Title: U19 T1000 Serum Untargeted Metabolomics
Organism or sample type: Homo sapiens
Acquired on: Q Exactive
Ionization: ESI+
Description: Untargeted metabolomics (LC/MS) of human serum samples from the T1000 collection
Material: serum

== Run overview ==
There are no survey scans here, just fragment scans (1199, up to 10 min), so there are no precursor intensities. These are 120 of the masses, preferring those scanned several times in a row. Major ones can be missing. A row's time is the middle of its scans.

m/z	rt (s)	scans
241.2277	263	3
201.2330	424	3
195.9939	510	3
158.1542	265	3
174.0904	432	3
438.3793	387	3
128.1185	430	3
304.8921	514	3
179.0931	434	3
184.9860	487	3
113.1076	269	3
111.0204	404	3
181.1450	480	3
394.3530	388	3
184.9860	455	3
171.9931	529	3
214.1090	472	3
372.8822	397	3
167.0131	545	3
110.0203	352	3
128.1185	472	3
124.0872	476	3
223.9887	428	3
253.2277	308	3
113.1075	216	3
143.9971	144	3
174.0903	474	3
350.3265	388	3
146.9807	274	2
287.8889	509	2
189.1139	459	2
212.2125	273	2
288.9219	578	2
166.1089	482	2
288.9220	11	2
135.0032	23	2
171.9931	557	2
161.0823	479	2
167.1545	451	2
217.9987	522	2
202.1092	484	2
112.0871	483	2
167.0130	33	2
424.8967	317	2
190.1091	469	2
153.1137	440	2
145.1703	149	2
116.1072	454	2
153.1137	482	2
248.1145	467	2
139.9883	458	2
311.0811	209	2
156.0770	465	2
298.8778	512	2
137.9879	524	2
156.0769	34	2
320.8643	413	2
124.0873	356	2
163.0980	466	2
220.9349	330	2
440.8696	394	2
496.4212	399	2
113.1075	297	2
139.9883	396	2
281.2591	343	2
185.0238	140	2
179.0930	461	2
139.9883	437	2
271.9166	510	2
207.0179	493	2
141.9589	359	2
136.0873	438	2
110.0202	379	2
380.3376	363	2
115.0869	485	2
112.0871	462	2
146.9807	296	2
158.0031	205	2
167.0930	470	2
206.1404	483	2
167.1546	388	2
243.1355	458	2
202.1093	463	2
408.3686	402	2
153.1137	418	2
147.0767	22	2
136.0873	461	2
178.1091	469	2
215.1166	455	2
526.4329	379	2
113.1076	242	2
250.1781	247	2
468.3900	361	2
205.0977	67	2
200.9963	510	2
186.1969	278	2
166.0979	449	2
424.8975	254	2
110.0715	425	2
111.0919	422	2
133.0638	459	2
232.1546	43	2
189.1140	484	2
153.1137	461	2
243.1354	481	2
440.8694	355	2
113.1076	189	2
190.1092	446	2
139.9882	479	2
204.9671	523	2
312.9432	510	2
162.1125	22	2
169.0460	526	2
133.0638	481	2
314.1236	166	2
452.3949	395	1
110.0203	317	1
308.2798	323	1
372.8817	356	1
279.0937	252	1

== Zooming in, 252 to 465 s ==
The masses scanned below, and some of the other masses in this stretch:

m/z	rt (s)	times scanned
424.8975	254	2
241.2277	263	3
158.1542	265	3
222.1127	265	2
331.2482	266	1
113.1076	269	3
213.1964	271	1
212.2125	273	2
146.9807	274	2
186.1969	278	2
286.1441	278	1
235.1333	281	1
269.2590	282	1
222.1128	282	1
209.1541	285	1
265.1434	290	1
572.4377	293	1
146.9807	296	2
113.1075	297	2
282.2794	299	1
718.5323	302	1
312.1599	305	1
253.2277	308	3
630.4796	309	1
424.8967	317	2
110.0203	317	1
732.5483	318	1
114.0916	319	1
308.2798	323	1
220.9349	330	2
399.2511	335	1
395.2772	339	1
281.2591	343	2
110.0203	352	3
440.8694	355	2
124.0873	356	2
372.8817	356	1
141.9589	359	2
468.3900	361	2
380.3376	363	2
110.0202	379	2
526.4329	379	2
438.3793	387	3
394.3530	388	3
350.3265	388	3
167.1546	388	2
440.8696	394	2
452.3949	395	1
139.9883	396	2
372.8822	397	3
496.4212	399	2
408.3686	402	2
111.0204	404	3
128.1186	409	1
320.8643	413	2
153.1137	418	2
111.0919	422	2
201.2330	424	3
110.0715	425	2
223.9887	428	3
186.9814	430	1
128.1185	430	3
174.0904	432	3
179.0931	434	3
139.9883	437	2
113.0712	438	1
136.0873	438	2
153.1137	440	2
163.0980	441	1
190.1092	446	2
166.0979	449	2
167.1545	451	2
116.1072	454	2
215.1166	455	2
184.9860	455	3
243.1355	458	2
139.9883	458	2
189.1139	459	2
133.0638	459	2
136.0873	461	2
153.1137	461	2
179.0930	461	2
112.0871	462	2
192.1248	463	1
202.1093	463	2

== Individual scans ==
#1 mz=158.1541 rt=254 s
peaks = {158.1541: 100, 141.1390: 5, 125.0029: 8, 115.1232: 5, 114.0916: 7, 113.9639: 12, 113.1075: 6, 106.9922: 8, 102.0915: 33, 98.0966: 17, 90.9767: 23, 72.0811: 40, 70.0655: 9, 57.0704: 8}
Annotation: Likely formula C9H19NO ([M+H]+, ion C9H20NO+). Confidence 0.90.
Chance of each structure for C9H19NO [M+H]+:
N-(2-methylpropyl)pentanamide, CCCCC(=O)NCC(C)C (11%)
3-methyl-N-(2-methylpropyl)butanamide, CC(C)CNC(=O)CC(C)C (8%)
N,N-dibutylformamide, CCCCN(C=O)CCCC (4%)
none of these (77%)
Peak assignments:
57.0704 = C4H9+ (loss of C5H11NO)
70.0655 = C4H8N+ (loss of C5H12O)
72.0811 = C4H10N+ (loss of C5H10O)
98.0966 = C6H12N+ (loss of C3H8O)
102.0915 = C5H12NO+ (loss of C4H8)
114.0916 = C6H12NO+ (loss of C3H8)
158.1541 = precursor

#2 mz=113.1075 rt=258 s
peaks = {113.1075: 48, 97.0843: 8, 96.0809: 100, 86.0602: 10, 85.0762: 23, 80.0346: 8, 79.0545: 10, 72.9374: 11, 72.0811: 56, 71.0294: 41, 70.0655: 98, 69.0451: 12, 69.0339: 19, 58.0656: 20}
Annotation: The ion is C6H13N2+. Confidence 1.00.
Peak assignments:
58.0656 = C3H8N+ (loss of C3H5N)
69.0451 = C3H5N2+ (loss of C3H8)
70.0655 = C4H8N+ (loss of C2H5N)
72.0811 = C4H10N+ (loss of C2H3N)
85.0762 = C4H9N2+ (loss of C2H4)
96.0809 = C6H10N+ (loss of NH3)
113.1075 = precursor

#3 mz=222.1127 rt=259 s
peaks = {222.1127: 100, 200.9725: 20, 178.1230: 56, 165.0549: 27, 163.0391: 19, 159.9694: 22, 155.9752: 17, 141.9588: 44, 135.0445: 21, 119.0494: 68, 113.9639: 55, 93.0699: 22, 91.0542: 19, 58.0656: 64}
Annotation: The ion is C12H16NO3+. Confidence 1.00.
Peak assignments:
58.0656 = C3H8N+ (loss of C9H8O3)
91.0542 = C7H7+ (loss of C5H9NO3)
93.0699 = C7H9+ (loss of C5H7NO3)
119.0494 = C8H7O+ (loss of C4H9NO2)
135.0445 = C8H7O2+ (loss of C4H9NO)
163.0391 = C9H7O3+ (loss of C3H9N)
165.0549 = C9H9O3+ (loss of C3H7N)
178.1230 = C11H16NO+ (loss of CO2)
222.1127 = precursor

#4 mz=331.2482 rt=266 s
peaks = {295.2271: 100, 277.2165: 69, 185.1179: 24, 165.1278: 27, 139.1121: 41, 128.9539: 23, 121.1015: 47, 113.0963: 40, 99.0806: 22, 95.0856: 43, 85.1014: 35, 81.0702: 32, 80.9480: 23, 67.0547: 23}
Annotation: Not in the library, but it fragments like FA 18:1;O2 offset by +15.9949 = +O. Formula C18H34O5, [M+H]+. The link is tentative.
Peak assignments:
67.0547 = C5H7+
81.0702 = C6H9+
85.1014 = C6H13+
95.0856 = C7H11+
99.0806 = C6H11O+
113.0963 = C7H13O+
121.1015 = C9H13+
139.1121 = C9H15O+ (loss of C9H20O4)
165.1278 = C11H17O+
277.2165 = C18H29O2+ (loss of 3 H2O)
295.2271 = C18H31O3+ (loss of 2 H2O)

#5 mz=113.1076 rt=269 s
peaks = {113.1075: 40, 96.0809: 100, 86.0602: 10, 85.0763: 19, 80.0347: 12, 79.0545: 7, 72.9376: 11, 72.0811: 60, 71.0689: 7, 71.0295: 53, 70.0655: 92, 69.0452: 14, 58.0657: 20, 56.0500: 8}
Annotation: The ion is C6H13N2+. Confidence 1.00.
Peak assignments:
56.0500 = C3H6N+ (loss of C3H7N)
58.0657 = C3H8N+ (loss of C3H5N)
69.0452 = C3H5N2+ (loss of C3H8)
70.0655 = C4H8N+ (loss of C2H5N)
72.0811 = C4H10N+ (loss of C2H3N)
85.0763 = C4H9N2+ (loss of C2H4)
96.0809 = C6H10N+ (loss of NH3)
113.1075 = precursor

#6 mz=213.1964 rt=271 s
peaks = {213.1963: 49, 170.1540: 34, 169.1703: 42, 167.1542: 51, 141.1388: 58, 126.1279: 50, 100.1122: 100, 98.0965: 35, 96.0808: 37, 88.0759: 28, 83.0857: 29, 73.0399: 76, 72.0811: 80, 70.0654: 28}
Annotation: Likely formula C12H24N2O ([M+H]+, ion C12H25N2O+). Confidence 0.93.
Chance of each structure for C12H24N2O [M+H]+:
C=CCCCCCCCCCNC(N)=O (in silico) (12%)
none of these (88%)
Peak assignments:
70.0654 = C4H8N+ (loss of C8H17NO)
72.0811 = C4H10N+ (loss of C8H15NO)
73.0399 = C2H5N2O+ (loss of C10H20)
83.0857 = C6H11+ (loss of C6H14N2O)
88.0759 = C4H10NO+ (loss of C8H15N)
96.0808 = C6H10N+ (loss of C6H15NO)
98.0965 = C6H12N+ (loss of C6H13NO)
100.1122 = C6H14N+ (loss of C6H11NO)
126.1279 = C8H16N+ (loss of C4H9NO)
141.1388 = C8H17N2+ (loss of C4H8O)
167.1542 = C10H19N2+ (loss of C2H6O)
169.1703 = C10H21N2+ (loss of C2H4O)
170.1540 = C10H20NO+ (loss of C2H5N)
213.1963 = precursor

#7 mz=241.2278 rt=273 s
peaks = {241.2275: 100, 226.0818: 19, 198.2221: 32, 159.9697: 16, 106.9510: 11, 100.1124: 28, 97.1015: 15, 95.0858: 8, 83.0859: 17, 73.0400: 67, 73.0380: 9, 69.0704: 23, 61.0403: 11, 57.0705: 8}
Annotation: The ion is C14H29N2O+. Confidence 0.95.
Peak assignments:
57.0705 = C4H9+ (loss of C10H20N2O)
69.0704 = C5H9+ (loss of C9H20N2O)
73.0400 = C2H5N2O+ (loss of C12H24)
83.0859 = C6H11+ (loss of C8H18N2O)
95.0858 = C7H11+ (loss of C7H18N2O)
97.1015 = C7H13+ (loss of C7H16N2O)
100.1124 = C6H14N+ (loss of C8H15NO)
198.2221 = C13H28N+ (loss of HNCO)
241.2275 = precursor

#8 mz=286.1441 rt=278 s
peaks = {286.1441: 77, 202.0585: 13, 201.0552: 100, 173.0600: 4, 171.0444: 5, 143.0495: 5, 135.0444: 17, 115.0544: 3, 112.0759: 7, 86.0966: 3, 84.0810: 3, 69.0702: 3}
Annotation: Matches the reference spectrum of Piperine. Formula C17H19NO3, ion [M+H]+, structure O=C(C=CC=Cc1ccc2c(c1)OCO2)N1CCCCC1.
Peak assignments:
69.0702 = C5H9+
84.0810 = C5H10N+ tetrahydropyridinium (piperidine type)
86.0966 = C5H12N+ (piece *N1CCCCC1)
112.0759 = C6H10NO+ (piece *C(=O)N1CCCCC1)
115.0544 = C9H7+ (loss of C8H13NO3)
135.0444 = C8H7O2+ (loss of C9H13NO)
143.0495 = C10H7O+ (loss of C7H13NO2)
171.0444 = C11H7O2+ (loss of C6H13NO)
173.0600 = C11H9O2+ (piece *C=CC=Cc1ccc2c(c1)OCO2)
201.0552 = C12H9O3+ (piece *C(=O)C=CC=Cc1ccc2c(c1)OCO2)
286.1441 = precursor

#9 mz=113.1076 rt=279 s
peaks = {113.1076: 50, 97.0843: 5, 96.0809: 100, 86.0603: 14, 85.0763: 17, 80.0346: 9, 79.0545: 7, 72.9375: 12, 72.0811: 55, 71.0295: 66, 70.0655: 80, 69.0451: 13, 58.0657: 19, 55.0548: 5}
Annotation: The ion is C6H13N2+. Confidence 1.00.
Peak assignments:
55.0548 = C4H7+ (loss of C2H6N2)
58.0657 = C3H8N+ (loss of C3H5N)
69.0451 = C3H5N2+ (loss of C3H8)
70.0655 = C4H8N+ (loss of C2H5N)
72.0811 = C4H10N+ (loss of C2H3N)
85.0763 = C4H9N2+ (loss of C2H4)
96.0809 = C6H10N+ (loss of NH3)
113.1076 = precursor

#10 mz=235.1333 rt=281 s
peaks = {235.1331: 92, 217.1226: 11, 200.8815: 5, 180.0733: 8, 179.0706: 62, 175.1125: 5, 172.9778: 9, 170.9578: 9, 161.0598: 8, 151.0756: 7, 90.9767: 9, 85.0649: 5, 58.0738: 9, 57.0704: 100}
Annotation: Likely formula C14H18O3 ([M+H]+, ion C14H19O3+). Confidence 0.95.
Chance of each structure for C14H18O3 [M+H]+:
7-tert-butyl-5,8-dihydroxy-3,4-dihydro-2H-naphthalen-1-one, CC(C)(C)c1cc(O)c2c(c1O)C(=O)CCC2 (9%)
1-(3-acetyl-5-tert-butyl-2-hydroxyphenyl)ethanone, CC(=O)c1cc(C(C)(C)C)cc(C(C)=O)c1O (4%)
CC(C)(C)c1cc(C(=O)O)c(O)c2c1CCC2 (4%)
none of these (83%)
Peak assignments:
57.0704 = C4H9+ (loss of C10H10O3)
85.0649 = C5H9O+ (loss of C9H10O2)
151.0756 = C9H11O2+ (loss of C5H8O)
161.0598 = C10H9O2+ (loss of C4H10O)
175.1125 = C12H15O+ (loss of C2H4O2)
179.0706 = C10H11O3+ (loss of C4H8)
217.1226 = C14H17O2+ (loss of H2O)
235.1331 = precursor

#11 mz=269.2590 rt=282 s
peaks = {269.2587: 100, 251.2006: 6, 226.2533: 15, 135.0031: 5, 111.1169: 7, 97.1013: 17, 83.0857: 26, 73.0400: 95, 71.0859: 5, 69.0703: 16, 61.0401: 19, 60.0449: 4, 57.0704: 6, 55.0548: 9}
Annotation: Likely formula C16H32N2O ([M+H]+, ion C16H33N2O+). Confidence 0.80.
Peak assignments:
55.0548 = C4H7+
57.0704 = C4H9+
60.0449 = C2H6NO+
69.0703 = C5H9+
71.0859 = C5H11+ (loss of C11H22N2O)
73.0400 = C2H5N2O+ (loss of C14H28)
83.0857 = C6H11+ (loss of C10H22N2O)
97.1013 = C7H13+ (loss of C9H20N2O)
111.1169 = C8H15+ (loss of C8H18N2O)
226.2533 = C15H32N+ (loss of HNCO)
269.2587 = precursor

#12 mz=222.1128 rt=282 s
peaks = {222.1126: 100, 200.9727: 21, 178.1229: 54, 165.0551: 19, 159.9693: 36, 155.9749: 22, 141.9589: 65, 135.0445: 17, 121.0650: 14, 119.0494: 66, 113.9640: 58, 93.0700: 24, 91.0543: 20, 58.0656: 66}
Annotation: The ion is C12H16NO3+. Confidence 1.00.
Peak assignments:
58.0656 = C3H8N+ (loss of C9H8O3)
91.0543 = C7H7+ (loss of C5H9NO3)
93.0700 = C7H9+ (loss of C5H7NO3)
119.0494 = C8H7O+ (loss of C4H9NO2)
121.0650 = C8H9O+ (loss of C4H7NO2)
135.0445 = C8H7O2+ (loss of C4H9NO)
165.0551 = C9H9O3+ (loss of C3H7N)
178.1229 = C11H16NO+ (loss of CO2)
222.1126 = precursor

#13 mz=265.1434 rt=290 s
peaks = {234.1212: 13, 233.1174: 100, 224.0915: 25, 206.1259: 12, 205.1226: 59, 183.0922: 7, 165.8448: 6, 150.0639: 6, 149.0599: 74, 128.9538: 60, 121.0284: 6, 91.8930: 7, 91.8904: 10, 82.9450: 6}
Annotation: Likely formula C15H20O4 ([M+H]+, ion C15H21O4+). Confidence 0.98.
Chance of each structure for C15H20O4 [M+H]+:
methyl 6-(4-ethoxyphenyl)-6-oxohexanoate, CCOc1ccc(C(=O)CCCCC(=O)OC)cc1 (7%)
CCOc1ccc(C(=O)CC(C)CC(=O)OC)cc1 (in silico) (4%)
none of these (89%)
Peak assignments:
121.0284 = C7H5O2+ (loss of C8H16O2)
149.0599 = C9H9O2+ (loss of C6H12O2)
205.1226 = C13H17O2+ (loss of C2H4O2)
233.1174 = C14H17O3+ (loss of CH4O)

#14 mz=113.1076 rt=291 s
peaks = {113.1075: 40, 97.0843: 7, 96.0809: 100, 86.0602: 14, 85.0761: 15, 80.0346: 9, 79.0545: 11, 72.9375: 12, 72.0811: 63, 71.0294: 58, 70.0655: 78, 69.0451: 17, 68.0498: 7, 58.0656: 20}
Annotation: The ion is C6H13N2+. Confidence 1.00.
Peak assignments:
58.0656 = C3H8N+ (loss of C3H5N)
68.0498 = C4H6N+ (loss of C2H7N)
69.0451 = C3H5N2+ (loss of C3H8)
70.0655 = C4H8N+ (loss of C2H5N)
72.0811 = C4H10N+ (loss of C2H3N)
85.0761 = C4H9N2+ (loss of C2H4)
96.0809 = C6H10N+ (loss of NH3)
113.1075 = precursor

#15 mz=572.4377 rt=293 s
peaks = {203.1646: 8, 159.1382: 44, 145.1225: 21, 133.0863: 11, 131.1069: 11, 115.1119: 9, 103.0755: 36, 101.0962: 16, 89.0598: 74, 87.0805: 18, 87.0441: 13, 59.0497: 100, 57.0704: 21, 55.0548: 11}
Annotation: Likely formula C28H58O10 ([M+NH4]+, ion C28H62NO10+). Confidence 0.96.
Peak assignments:
55.0548 = C4H7+
57.0704 = C4H9+
59.0497 = C3H7O+
87.0441 = C4H7O2+
87.0805 = C5H11O+
89.0598 = C4H9O2+
101.0962 = C6H13O+
103.0755 = C5H11O2+
115.1119 = C7H15O+
131.1069 = C7H15O2+
133.0863 = C6H13O3+
145.1225 = C8H17O2+
159.1382 = C9H19O2+
203.1646 = C11H23O3+

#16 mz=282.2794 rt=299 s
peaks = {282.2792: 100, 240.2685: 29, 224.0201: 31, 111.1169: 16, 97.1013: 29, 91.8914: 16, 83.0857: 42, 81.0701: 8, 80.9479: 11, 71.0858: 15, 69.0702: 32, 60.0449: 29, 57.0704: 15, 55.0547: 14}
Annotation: The ion is C18H36NO+. Confidence 1.00.
Chance of each structure:
N-[(E)-hexadec-2-enyl]acetamide, CCCCCCCCCCCCCC=CCNC(C)=O as [M+H]+ (39%)
N-[(2S,3R)-3-hydroxyhexadecan-2-yl]acetamide, CCCCCCCCCCCCCC(O)C(C)NC(C)=O as [M+H-H2O]+ (7%)
none of these (54%)
Peak assignments:
55.0547 = C4H7+
57.0704 = C4H9+
60.0449 = C2H6NO+
69.0702 = C5H9+
71.0858 = C5H11+
81.0701 = C6H9+
83.0857 = C6H11+ (loss of C12H25NO)
97.1013 = C7H13+ (loss of C11H23NO)
111.1169 = C8H15+ (loss of C10H21NO)
240.2685 = C16H34N+ (loss of C2H2O)
282.2792 = precursor

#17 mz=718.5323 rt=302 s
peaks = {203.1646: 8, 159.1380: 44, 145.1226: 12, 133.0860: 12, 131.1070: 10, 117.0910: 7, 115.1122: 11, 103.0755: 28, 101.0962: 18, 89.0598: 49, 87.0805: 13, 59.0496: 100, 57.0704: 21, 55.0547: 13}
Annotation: Likely formula C35H72O13 ([M+NH4]+, ion C35H76NO13+). Confidence 0.93. Likely class: Organooxygen compounds.
Peak assignments:
55.0547 = C4H7+
57.0704 = C4H9+
59.0496 = C3H7O+
87.0805 = C5H11O+
89.0598 = C4H9O2+
101.0962 = C6H13O+
103.0755 = C5H11O2+
115.1122 = C7H15O+
117.0910 = C6H13O2+
131.1070 = C7H15O2+
133.0860 = C6H13O3+
145.1226 = C8H17O2+
159.1380 = C9H19O2+
203.1646 = C11H23O3+

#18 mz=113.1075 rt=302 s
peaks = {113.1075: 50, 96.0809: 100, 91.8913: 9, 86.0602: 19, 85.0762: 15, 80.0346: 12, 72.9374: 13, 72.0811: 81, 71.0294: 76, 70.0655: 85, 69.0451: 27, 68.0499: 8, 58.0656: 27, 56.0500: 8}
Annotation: The ion is C6H13N2+. Confidence 1.00.
Peak assignments:
56.0500 = C3H6N+ (loss of C3H7N)
58.0656 = C3H8N+ (loss of C3H5N)
68.0499 = C4H6N+ (loss of C2H7N)
69.0451 = C3H5N2+ (loss of C3H8)
70.0655 = C4H8N+ (loss of C2H5N)
72.0811 = C4H10N+ (loss of C2H3N)
85.0762 = C4H9N2+ (loss of C2H4)
96.0809 = C6H10N+ (loss of NH3)
113.1075 = precursor

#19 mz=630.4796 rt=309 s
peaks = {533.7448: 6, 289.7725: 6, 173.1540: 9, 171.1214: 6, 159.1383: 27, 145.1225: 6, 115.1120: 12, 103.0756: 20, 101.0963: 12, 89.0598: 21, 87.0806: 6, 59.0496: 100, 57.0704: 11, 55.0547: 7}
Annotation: Likely formula C31H64O11 ([M+NH4]+, ion C31H68NO11+). Confidence 0.94.
Peak assignments:
55.0547 = C4H7+
57.0704 = C4H9+
59.0496 = C3H7O+
87.0806 = C5H11O+
89.0598 = C4H9O2+
101.0963 = C6H13O+
103.0756 = C5H11O2+
115.1120 = C7H15O+
145.1225 = C8H17O2+
159.1383 = C9H19O2+
173.1540 = C10H21O2+

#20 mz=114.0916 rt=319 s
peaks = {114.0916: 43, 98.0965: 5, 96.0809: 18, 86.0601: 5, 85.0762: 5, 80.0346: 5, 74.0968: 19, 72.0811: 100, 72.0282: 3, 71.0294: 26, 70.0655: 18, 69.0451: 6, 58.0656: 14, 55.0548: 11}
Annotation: The ion is C6H12NO+. Confidence 1.00.
Peak assignments:
55.0548 = C4H7+ (loss of C2H5NO)
58.0656 = C3H8N+ (loss of C3H4O)
70.0655 = C4H8N+ (loss of C2H4O)
72.0811 = C4H10N+ (loss of C2H2O)
86.0601 = C4H8NO+ (loss of C2H4)
96.0809 = C6H10N+ (loss of H2O)
114.0916 = precursor

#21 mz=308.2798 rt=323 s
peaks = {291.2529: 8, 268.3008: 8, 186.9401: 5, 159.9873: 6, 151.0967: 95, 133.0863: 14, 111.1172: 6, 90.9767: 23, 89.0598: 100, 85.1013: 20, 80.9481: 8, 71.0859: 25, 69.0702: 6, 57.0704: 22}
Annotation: Likely formula C16H34O4 ([M+NH4]+, ion C16H38NO4+). Confidence 0.96. Likely class: Organooxygen compounds.
Chance of each structure for C16H34O4 [M+NH4]+:
2-[2-(2-decoxyethoxy)ethoxy]ethanol, CCCCCCCCCCOCCOCCOCCO (49%)
2-[2-[2-(8-methylnonoxy)ethoxy]ethoxy]ethanol, CC(C)CCCCCCCOCCOCCOCCO (14%)
2-[2-[2-(3-methylnonoxy)ethoxy]ethoxy]ethanol, CCCCCCC(C)CCOCCOCCOCCO (6%)
2-[2-[2-(7-methylnonoxy)ethoxy]ethoxy]ethanol, CCC(C)CCCCCCOCCOCCOCCO (4%)
none of these (27%)
Peak assignments:
57.0704 = C4H9+
69.0702 = C5H9+
71.0859 = C5H11+
85.1013 = C6H13+
111.1172 = C8H15+
151.0967 = C6H15O4+ (loss of C10H23N)
291.2529 = C16H35O4+ (loss of NH3)

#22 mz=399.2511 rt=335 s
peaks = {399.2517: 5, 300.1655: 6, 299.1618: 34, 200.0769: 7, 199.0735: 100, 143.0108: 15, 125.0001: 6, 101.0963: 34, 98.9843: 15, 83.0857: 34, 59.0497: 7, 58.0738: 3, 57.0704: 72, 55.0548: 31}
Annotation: C18H39O7P, seen as [M+H]+; assigned to Tri(butoxyethyl)phosphate, CCCCOCCOP(=O)(OCCOCCCC)OCCOCCCC. Confidence 0.97.
Chance of each structure for C18H39O7P [M+H]+:
Tri(butoxyethyl)phosphate, CCCCOCCOP(=O)(OCCOCCCC)OCCOCCCC (97%)
none of these (3%)
Peak assignments:
55.0548 = C4H7+
57.0704 = C4H9+ (piece *CCCC)
59.0497 = C3H7O+
83.0857 = C6H11+
98.9843 = H4O4P+
101.0963 = C6H13O+ (piece *CCOCCCC)
125.0001 = C2H6O4P+
143.0108 = C2H8O5P+
199.0735 = C6H16O5P+
299.1618 = C12H28O6P+ (piece *OP(=O)(OCCOCCCC)OCCOCCCC)
399.2517 = precursor

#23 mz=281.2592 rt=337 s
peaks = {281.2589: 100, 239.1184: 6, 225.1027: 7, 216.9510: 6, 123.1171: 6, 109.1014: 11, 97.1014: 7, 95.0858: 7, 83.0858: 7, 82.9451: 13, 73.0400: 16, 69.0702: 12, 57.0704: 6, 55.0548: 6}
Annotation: The ion is C17H33N2O+. This ion alone may not settle the call. Confidence 0.94.
Peak assignments:
55.0548 = C4H7+
57.0704 = C4H9+
69.0702 = C5H9+
73.0400 = C2H5N2O+
83.0858 = C6H11+ (loss of C11H22N2O)
95.0858 = C7H11+ (loss of C10H22N2O)
97.1014 = C7H13+ (loss of C10H20N2O)
109.1014 = C8H13+ (loss of C9H20N2O)
123.1171 = C9H15+ (loss of C8H18N2O)
281.2589 = precursor

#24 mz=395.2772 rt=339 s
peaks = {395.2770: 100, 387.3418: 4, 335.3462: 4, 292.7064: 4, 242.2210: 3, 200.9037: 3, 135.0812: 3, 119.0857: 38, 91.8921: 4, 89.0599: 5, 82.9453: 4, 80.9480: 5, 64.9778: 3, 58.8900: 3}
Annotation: Likely formula C21H40O5 ([M+Na]+, ion C21H40NaO5+). This ion alone may not settle the call. Confidence 0.92.
Peak assignments:
119.0857 = C9H11+
135.0812 = C9H11O+
395.2770 = precursor

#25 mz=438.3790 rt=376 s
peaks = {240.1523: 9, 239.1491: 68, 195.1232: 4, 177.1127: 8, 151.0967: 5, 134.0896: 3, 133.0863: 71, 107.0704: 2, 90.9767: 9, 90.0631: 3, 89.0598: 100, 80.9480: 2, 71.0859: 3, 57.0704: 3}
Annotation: Likely formula C23H48O6 ([M+NH4]+, ion C23H52NO6+). Confidence 0.90.
Chance of each structure for C23H48O6 [M+NH4]+:
2-[2-[2-[2-(2-tridecoxyethoxy)ethoxy]ethoxy]ethoxy]ethanol, CCCCCCCCCCCCCOCCOCCOCCOCCOCCO (13%)
CCCCCCCCCCCC(C)OCCOCCOCCOCCOCCO (in silico) (8%)
CCCCCCCC(CCCCC)OCCOCCOCCOCCOCCO (3%)
none of these (76%)
Peak assignments:
151.0967 = C6H15O4+
239.1491 = C10H23O6+ (loss of C13H29N)

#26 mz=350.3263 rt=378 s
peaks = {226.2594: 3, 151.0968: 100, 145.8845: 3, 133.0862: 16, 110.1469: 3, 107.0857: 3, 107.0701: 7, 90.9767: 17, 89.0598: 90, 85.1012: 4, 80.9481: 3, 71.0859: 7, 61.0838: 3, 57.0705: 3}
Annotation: Likely formula C19H40O4 ([M+NH4]+, ion C19H44NO4+). Confidence 0.94.
Chance of each structure for C19H40O4 [M+NH4]+:
2-[2-(2-tridecoxyethoxy)ethoxy]ethanol, CCCCCCCCCCCCCOCCOCCOCCO (50%)
2-[2-(2-tridecan-2-yloxyethoxy)ethoxy]ethanol, CCCCCCCCCCCC(C)OCCOCCOCCO (9%)
none of these (41%)
Peak assignments:
71.0859 = C5H11+
107.0701 = C4H11O3+
151.0968 = C6H15O4+ (loss of C13H29N)

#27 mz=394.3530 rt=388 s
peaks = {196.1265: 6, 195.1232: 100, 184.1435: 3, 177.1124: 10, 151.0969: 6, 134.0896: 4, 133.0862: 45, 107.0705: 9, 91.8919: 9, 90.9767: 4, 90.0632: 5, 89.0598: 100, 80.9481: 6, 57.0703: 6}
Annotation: Likely formula C21H44O5 ([M+NH4]+, ion C21H48NO5+). Confidence 0.98. Likely class: Organooxygen compounds.
Chance of each structure for C21H44O5 [M+NH4]+:
2-[2-[2-(2-tridecoxyethoxy)ethoxy]ethoxy]ethanol, CCCCCCCCCCCCCOCCOCCOCCOCCO (13%)
2-[2-[2-(2-tridecan-7-yloxyethoxy)ethoxy]ethoxy]ethanol, CCCCCCC(CCCCCC)OCCOCCOCCOCCO (6%)
CCCCCCCCCCCC(C)OCCOCCOCCOCCO (in silico) (4%)
none of these (77%)
Peak assignments:
57.0703 = C4H9+
107.0705 = C4H11O3+
151.0969 = C6H15O4+
195.1232 = C8H19O5+ (loss of C13H29N)

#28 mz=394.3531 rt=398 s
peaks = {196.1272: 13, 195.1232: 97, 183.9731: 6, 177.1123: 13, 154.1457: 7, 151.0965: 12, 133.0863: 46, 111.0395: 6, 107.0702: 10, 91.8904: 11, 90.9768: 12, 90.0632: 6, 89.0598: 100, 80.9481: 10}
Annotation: Likely formula C21H44O5 ([M+NH4]+, ion C21H48NO5+). Confidence 0.97. Likely class: Organooxygen compounds.
Chance of each structure for C21H44O5 [M+NH4]+:
2-[2-[2-(2-tridecoxyethoxy)ethoxy]ethoxy]ethanol, CCCCCCCCCCCCCOCCOCCOCCOCCO (13%)
2-[2-[2-(2-tridecan-7-yloxyethoxy)ethoxy]ethoxy]ethanol, CCCCCCC(CCCCCC)OCCOCCOCCOCCO (6%)
CCCCCCCCCCCC(C)OCCOCCOCCOCCO (in silico) (4%)
none of these (77%)
Peak assignments:
107.0702 = C4H11O3+
151.0965 = C6H15O4+
195.1232 = C8H19O5+ (loss of C13H29N)

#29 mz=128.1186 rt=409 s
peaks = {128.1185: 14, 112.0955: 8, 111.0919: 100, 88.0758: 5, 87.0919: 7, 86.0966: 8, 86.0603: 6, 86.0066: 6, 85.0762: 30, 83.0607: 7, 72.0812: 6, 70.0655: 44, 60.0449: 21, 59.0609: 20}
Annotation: The ion is C6H14N3+. Confidence 1.00.
Chance of each structure for C6H13N3 [M+H]+:
2-(2-methyl-4,5-dihydroimidazol-1-yl)ethanamine, CC1=NCCN1CCN (10%)
none of these (90%)
Peak assignments:
59.0609 = C2H7N2+ (loss of C4H7N)
70.0655 = C4H8N+ (loss of C2H6N2)
72.0812 = C4H10N+ (loss of C2H4N2)
83.0607 = C4H7N2+ (loss of C2H7N)
85.0762 = C4H9N2+ (loss of C2H5N)
86.0966 = C5H12N+ (loss of CH2N2)
87.0919 = C4H11N2+ (loss of C2H3N)
111.0919 = C6H11N2+ (loss of NH3)
128.1185 = precursor

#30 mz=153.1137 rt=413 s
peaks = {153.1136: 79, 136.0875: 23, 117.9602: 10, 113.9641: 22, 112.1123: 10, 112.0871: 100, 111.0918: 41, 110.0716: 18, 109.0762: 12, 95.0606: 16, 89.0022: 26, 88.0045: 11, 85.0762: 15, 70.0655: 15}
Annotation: The ion is C7H13N4+. Confidence 0.99.
Peak assignments:
70.0655 = C4H8N+ (loss of C3H5N3)
85.0762 = C4H9N2+ (loss of C3H4N2)
95.0606 = C5H7N2+ (loss of C2H6N2)
109.0762 = C6H9N2+ (loss of CH4N2)
110.0716 = C5H8N3+ (loss of C2H5N)
111.0918 = C6H11N2+ (loss of CH2N2)
112.0871 = C5H10N3+ (loss of C2H3N)
136.0875 = C7H10N3+ (loss of NH3)
153.1136 = precursor

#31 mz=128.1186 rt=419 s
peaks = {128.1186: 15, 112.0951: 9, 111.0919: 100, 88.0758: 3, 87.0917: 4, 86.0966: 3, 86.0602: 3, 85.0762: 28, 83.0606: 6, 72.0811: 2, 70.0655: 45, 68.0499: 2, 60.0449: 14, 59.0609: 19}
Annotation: The ion is C6H14N3+. Confidence 1.00.
Chance of each structure for C6H13N3 [M+H]+:
2-(2-methyl-4,5-dihydroimidazol-1-yl)ethanamine, CC1=NCCN1CCN (10%)
none of these (90%)
Peak assignments:
59.0609 = C2H7N2+ (loss of C4H7N)
70.0655 = C4H8N+ (loss of C2H6N2)
83.0606 = C4H7N2+ (loss of C2H7N)
85.0762 = C4H9N2+ (loss of C2H5N)
111.0919 = C6H11N2+ (loss of NH3)
128.1186 = precursor

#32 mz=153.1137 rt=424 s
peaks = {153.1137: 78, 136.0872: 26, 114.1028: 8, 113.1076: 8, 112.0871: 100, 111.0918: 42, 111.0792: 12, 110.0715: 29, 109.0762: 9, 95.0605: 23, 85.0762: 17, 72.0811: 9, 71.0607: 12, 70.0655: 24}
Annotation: The ion is C7H13N4+. Confidence 1.00.
Peak assignments:
70.0655 = C4H8N+ (loss of C3H5N3)
71.0607 = C3H7N2+ (loss of C4H6N2)
72.0811 = C4H10N+ (loss of C3H3N3)
85.0762 = C4H9N2+ (loss of C3H4N2)
95.0605 = C5H7N2+ (loss of C2H6N2)
109.0762 = C6H9N2+ (loss of CH4N2)
110.0715 = C5H8N3+ (loss of C2H5N)
111.0918 = C6H11N2+ (loss of CH2N2)
112.0871 = C5H10N3+ (loss of C2H3N)
113.1076 = C6H13N2+ (loss of CN2)
114.1028 = C5H12N3+ (loss of C2HN)
136.0872 = C7H10N3+ (loss of NH3)
153.1137 = precursor

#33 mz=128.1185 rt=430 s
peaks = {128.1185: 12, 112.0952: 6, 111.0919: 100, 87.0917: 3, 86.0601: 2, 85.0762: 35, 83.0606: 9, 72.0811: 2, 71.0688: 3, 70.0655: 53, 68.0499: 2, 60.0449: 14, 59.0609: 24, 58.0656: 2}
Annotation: The ion is C6H14N3+. Confidence 1.00.
Chance of each structure for C6H13N3 [M+H]+:
2-(2-methyl-4,5-dihydroimidazol-1-yl)ethanamine, CC1=NCCN1CCN (10%)
none of these (90%)
Peak assignments:
59.0609 = C2H7N2+ (loss of C4H7N)
70.0655 = C4H8N+ (loss of C2H6N2)
83.0606 = C4H7N2+ (loss of C2H7N)
85.0762 = C4H9N2+ (loss of C2H5N)
111.0919 = C6H11N2+ (loss of NH3)
128.1185 = precursor

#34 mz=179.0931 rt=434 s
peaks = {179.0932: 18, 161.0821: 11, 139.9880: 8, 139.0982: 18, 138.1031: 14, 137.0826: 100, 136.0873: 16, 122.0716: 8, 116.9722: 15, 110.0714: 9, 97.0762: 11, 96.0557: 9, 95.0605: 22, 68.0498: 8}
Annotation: The ion is C8H11N4O+. Confidence 0.96.
Peak assignments:
68.0498 = C4H6N+ (loss of C4H5N3O)
95.0605 = C5H7N2+ (loss of C3H4N2O)
96.0557 = C4H6N3+ (loss of C4H5NO)
97.0762 = C5H9N2+ (loss of C3H2N2O)
110.0714 = C5H8N3+ (loss of C3H3NO)
122.0716 = C6H8N3+ (loss of C2H3NO)
136.0873 = C7H10N3+ (loss of HNCO)
137.0826 = C6H9N4+ (loss of C2H2O)
161.0821 = C8H9N4+ (loss of H2O)
179.0932 = precursor

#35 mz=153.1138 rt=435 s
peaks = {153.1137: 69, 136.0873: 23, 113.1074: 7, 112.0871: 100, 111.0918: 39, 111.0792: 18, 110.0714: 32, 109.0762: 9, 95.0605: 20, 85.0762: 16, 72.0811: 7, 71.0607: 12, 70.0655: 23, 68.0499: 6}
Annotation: The ion is C7H13N4+. Confidence 1.00.
Peak assignments:
68.0499 = C4H6N+ (loss of C3H7N3)
70.0655 = C4H8N+ (loss of C3H5N3)
71.0607 = C3H7N2+ (loss of C4H6N2)
72.0811 = C4H10N+ (loss of C3H3N3)
85.0762 = C4H9N2+ (loss of C3H4N2)
95.0605 = C5H7N2+ (loss of C2H6N2)
109.0762 = C6H9N2+ (loss of CH4N2)
110.0714 = C5H8N3+ (loss of C2H5N)
111.0918 = C6H11N2+ (loss of CH2N2)
112.0871 = C5H10N3+ (loss of C2H3N)
113.1074 = C6H13N2+ (loss of CN2)
136.0873 = C7H10N3+ (loss of NH3)
153.1137 = precursor

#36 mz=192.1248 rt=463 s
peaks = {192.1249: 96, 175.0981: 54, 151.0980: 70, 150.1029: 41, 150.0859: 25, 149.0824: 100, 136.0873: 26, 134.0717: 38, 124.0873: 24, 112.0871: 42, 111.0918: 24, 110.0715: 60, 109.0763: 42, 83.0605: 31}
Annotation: The ion is C9H14N5+. Confidence 0.98.
Peak assignments:
83.0605 = C4H7N2+ (loss of C5H7N3)
109.0763 = C6H9N2+ (loss of C3H5N3)
110.0715 = C5H8N3+ (loss of C4H6N2)
111.0918 = C6H11N2+ (loss of C3H3N3)
112.0871 = C5H10N3+ (loss of C4H4N2)
124.0873 = C6H10N3+ (loss of C3H4N2)
134.0717 = C7H8N3+ (loss of C2H6N2)
136.0873 = C7H10N3+ (loss of C2H4N2)
149.0824 = C7H9N4+ (loss of C2H5N)
150.1029 = C8H12N3+ (loss of CH2N2)
151.0980 = C7H11N4+ (loss of C2H3N)
175.0981 = C9H11N4+ (loss of NH3)
192.1249 = precursor

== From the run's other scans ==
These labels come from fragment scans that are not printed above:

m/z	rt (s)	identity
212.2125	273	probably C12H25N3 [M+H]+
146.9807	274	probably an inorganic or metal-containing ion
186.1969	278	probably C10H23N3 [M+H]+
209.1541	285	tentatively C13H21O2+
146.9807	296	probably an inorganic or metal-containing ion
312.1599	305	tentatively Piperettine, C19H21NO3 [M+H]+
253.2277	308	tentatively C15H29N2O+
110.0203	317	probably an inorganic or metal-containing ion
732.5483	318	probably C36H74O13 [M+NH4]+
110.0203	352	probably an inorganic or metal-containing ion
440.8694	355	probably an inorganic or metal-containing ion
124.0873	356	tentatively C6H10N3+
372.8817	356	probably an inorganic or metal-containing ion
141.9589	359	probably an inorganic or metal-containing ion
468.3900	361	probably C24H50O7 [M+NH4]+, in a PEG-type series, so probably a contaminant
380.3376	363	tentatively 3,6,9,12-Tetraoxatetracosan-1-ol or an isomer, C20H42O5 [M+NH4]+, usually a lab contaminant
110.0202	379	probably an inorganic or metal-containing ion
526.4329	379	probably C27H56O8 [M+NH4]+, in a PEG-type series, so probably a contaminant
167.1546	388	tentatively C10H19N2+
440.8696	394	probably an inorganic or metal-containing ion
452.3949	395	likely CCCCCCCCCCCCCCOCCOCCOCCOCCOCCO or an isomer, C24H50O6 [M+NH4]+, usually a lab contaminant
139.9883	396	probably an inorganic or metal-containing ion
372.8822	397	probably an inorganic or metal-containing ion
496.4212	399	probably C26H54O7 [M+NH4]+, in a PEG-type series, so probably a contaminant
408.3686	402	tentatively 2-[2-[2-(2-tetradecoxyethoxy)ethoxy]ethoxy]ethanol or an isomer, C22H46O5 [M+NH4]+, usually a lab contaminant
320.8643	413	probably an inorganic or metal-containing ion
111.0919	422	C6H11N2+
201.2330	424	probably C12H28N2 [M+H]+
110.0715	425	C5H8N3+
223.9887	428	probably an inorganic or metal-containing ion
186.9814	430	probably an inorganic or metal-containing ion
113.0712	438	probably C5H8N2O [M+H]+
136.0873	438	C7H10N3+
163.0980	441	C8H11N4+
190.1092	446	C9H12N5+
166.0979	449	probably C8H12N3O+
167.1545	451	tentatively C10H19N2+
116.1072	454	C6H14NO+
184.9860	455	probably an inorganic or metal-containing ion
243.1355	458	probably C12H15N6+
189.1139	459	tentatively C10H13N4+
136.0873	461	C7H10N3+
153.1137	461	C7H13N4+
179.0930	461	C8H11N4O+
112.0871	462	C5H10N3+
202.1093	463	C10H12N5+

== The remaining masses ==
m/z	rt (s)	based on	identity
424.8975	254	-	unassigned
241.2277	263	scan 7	C14H29N2O+
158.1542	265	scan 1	probably C9H19NO [M+H]+
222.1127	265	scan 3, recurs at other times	C12H16NO3+ (perhaps background, or a peak's tail)
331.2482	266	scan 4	probably C18H34O5 [M+H]+
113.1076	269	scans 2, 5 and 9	C6H13N2+
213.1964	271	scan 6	probably C12H24N2O [M+H]+
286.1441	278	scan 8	putatively Piperine, C17H19NO3 [M+H]+
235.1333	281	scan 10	probably C14H18O3 [M+H]+
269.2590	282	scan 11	probably C16H32N2O [M+H]+
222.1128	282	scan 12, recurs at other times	C12H16NO3+ (perhaps background, or a peak's tail)
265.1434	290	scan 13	probably C15H20O4 [M+H]+
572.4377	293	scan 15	probably C28H58O10 [M+NH4]+
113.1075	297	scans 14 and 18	C6H13N2+
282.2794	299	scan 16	C18H36NO+
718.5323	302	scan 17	probably C35H72O13 [M+NH4]+
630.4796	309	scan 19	probably C31H64O11 [M+NH4]+
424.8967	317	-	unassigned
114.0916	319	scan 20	C6H12NO+
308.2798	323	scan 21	probably C16H34O4 [M+NH4]+
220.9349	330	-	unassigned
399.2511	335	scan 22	Tri(butoxyethyl)phosphate, C18H39O7P [M+H]+, usually a lab contaminant
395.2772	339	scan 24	probably C21H40O5 [M+Na]+
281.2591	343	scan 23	probably C17H33N2O+
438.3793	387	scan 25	probably C23H48O6 [M+NH4]+, in a PEG-type series, so probably a contaminant
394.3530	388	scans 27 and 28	probably C21H44O5 [M+NH4]+, in a PEG-type series, so probably a contaminant
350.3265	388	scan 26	probably C19H40O4 [M+NH4]+, in a PEG-type series, so probably a contaminant
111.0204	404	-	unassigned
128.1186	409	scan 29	C6H14N3+
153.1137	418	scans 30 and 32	C7H13N4+
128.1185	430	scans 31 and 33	C6H14N3+
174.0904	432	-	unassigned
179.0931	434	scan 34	C8H11N4O+
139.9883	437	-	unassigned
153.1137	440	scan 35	C7H13N4+
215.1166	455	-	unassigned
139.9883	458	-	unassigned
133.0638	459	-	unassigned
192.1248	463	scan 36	C9H14N5+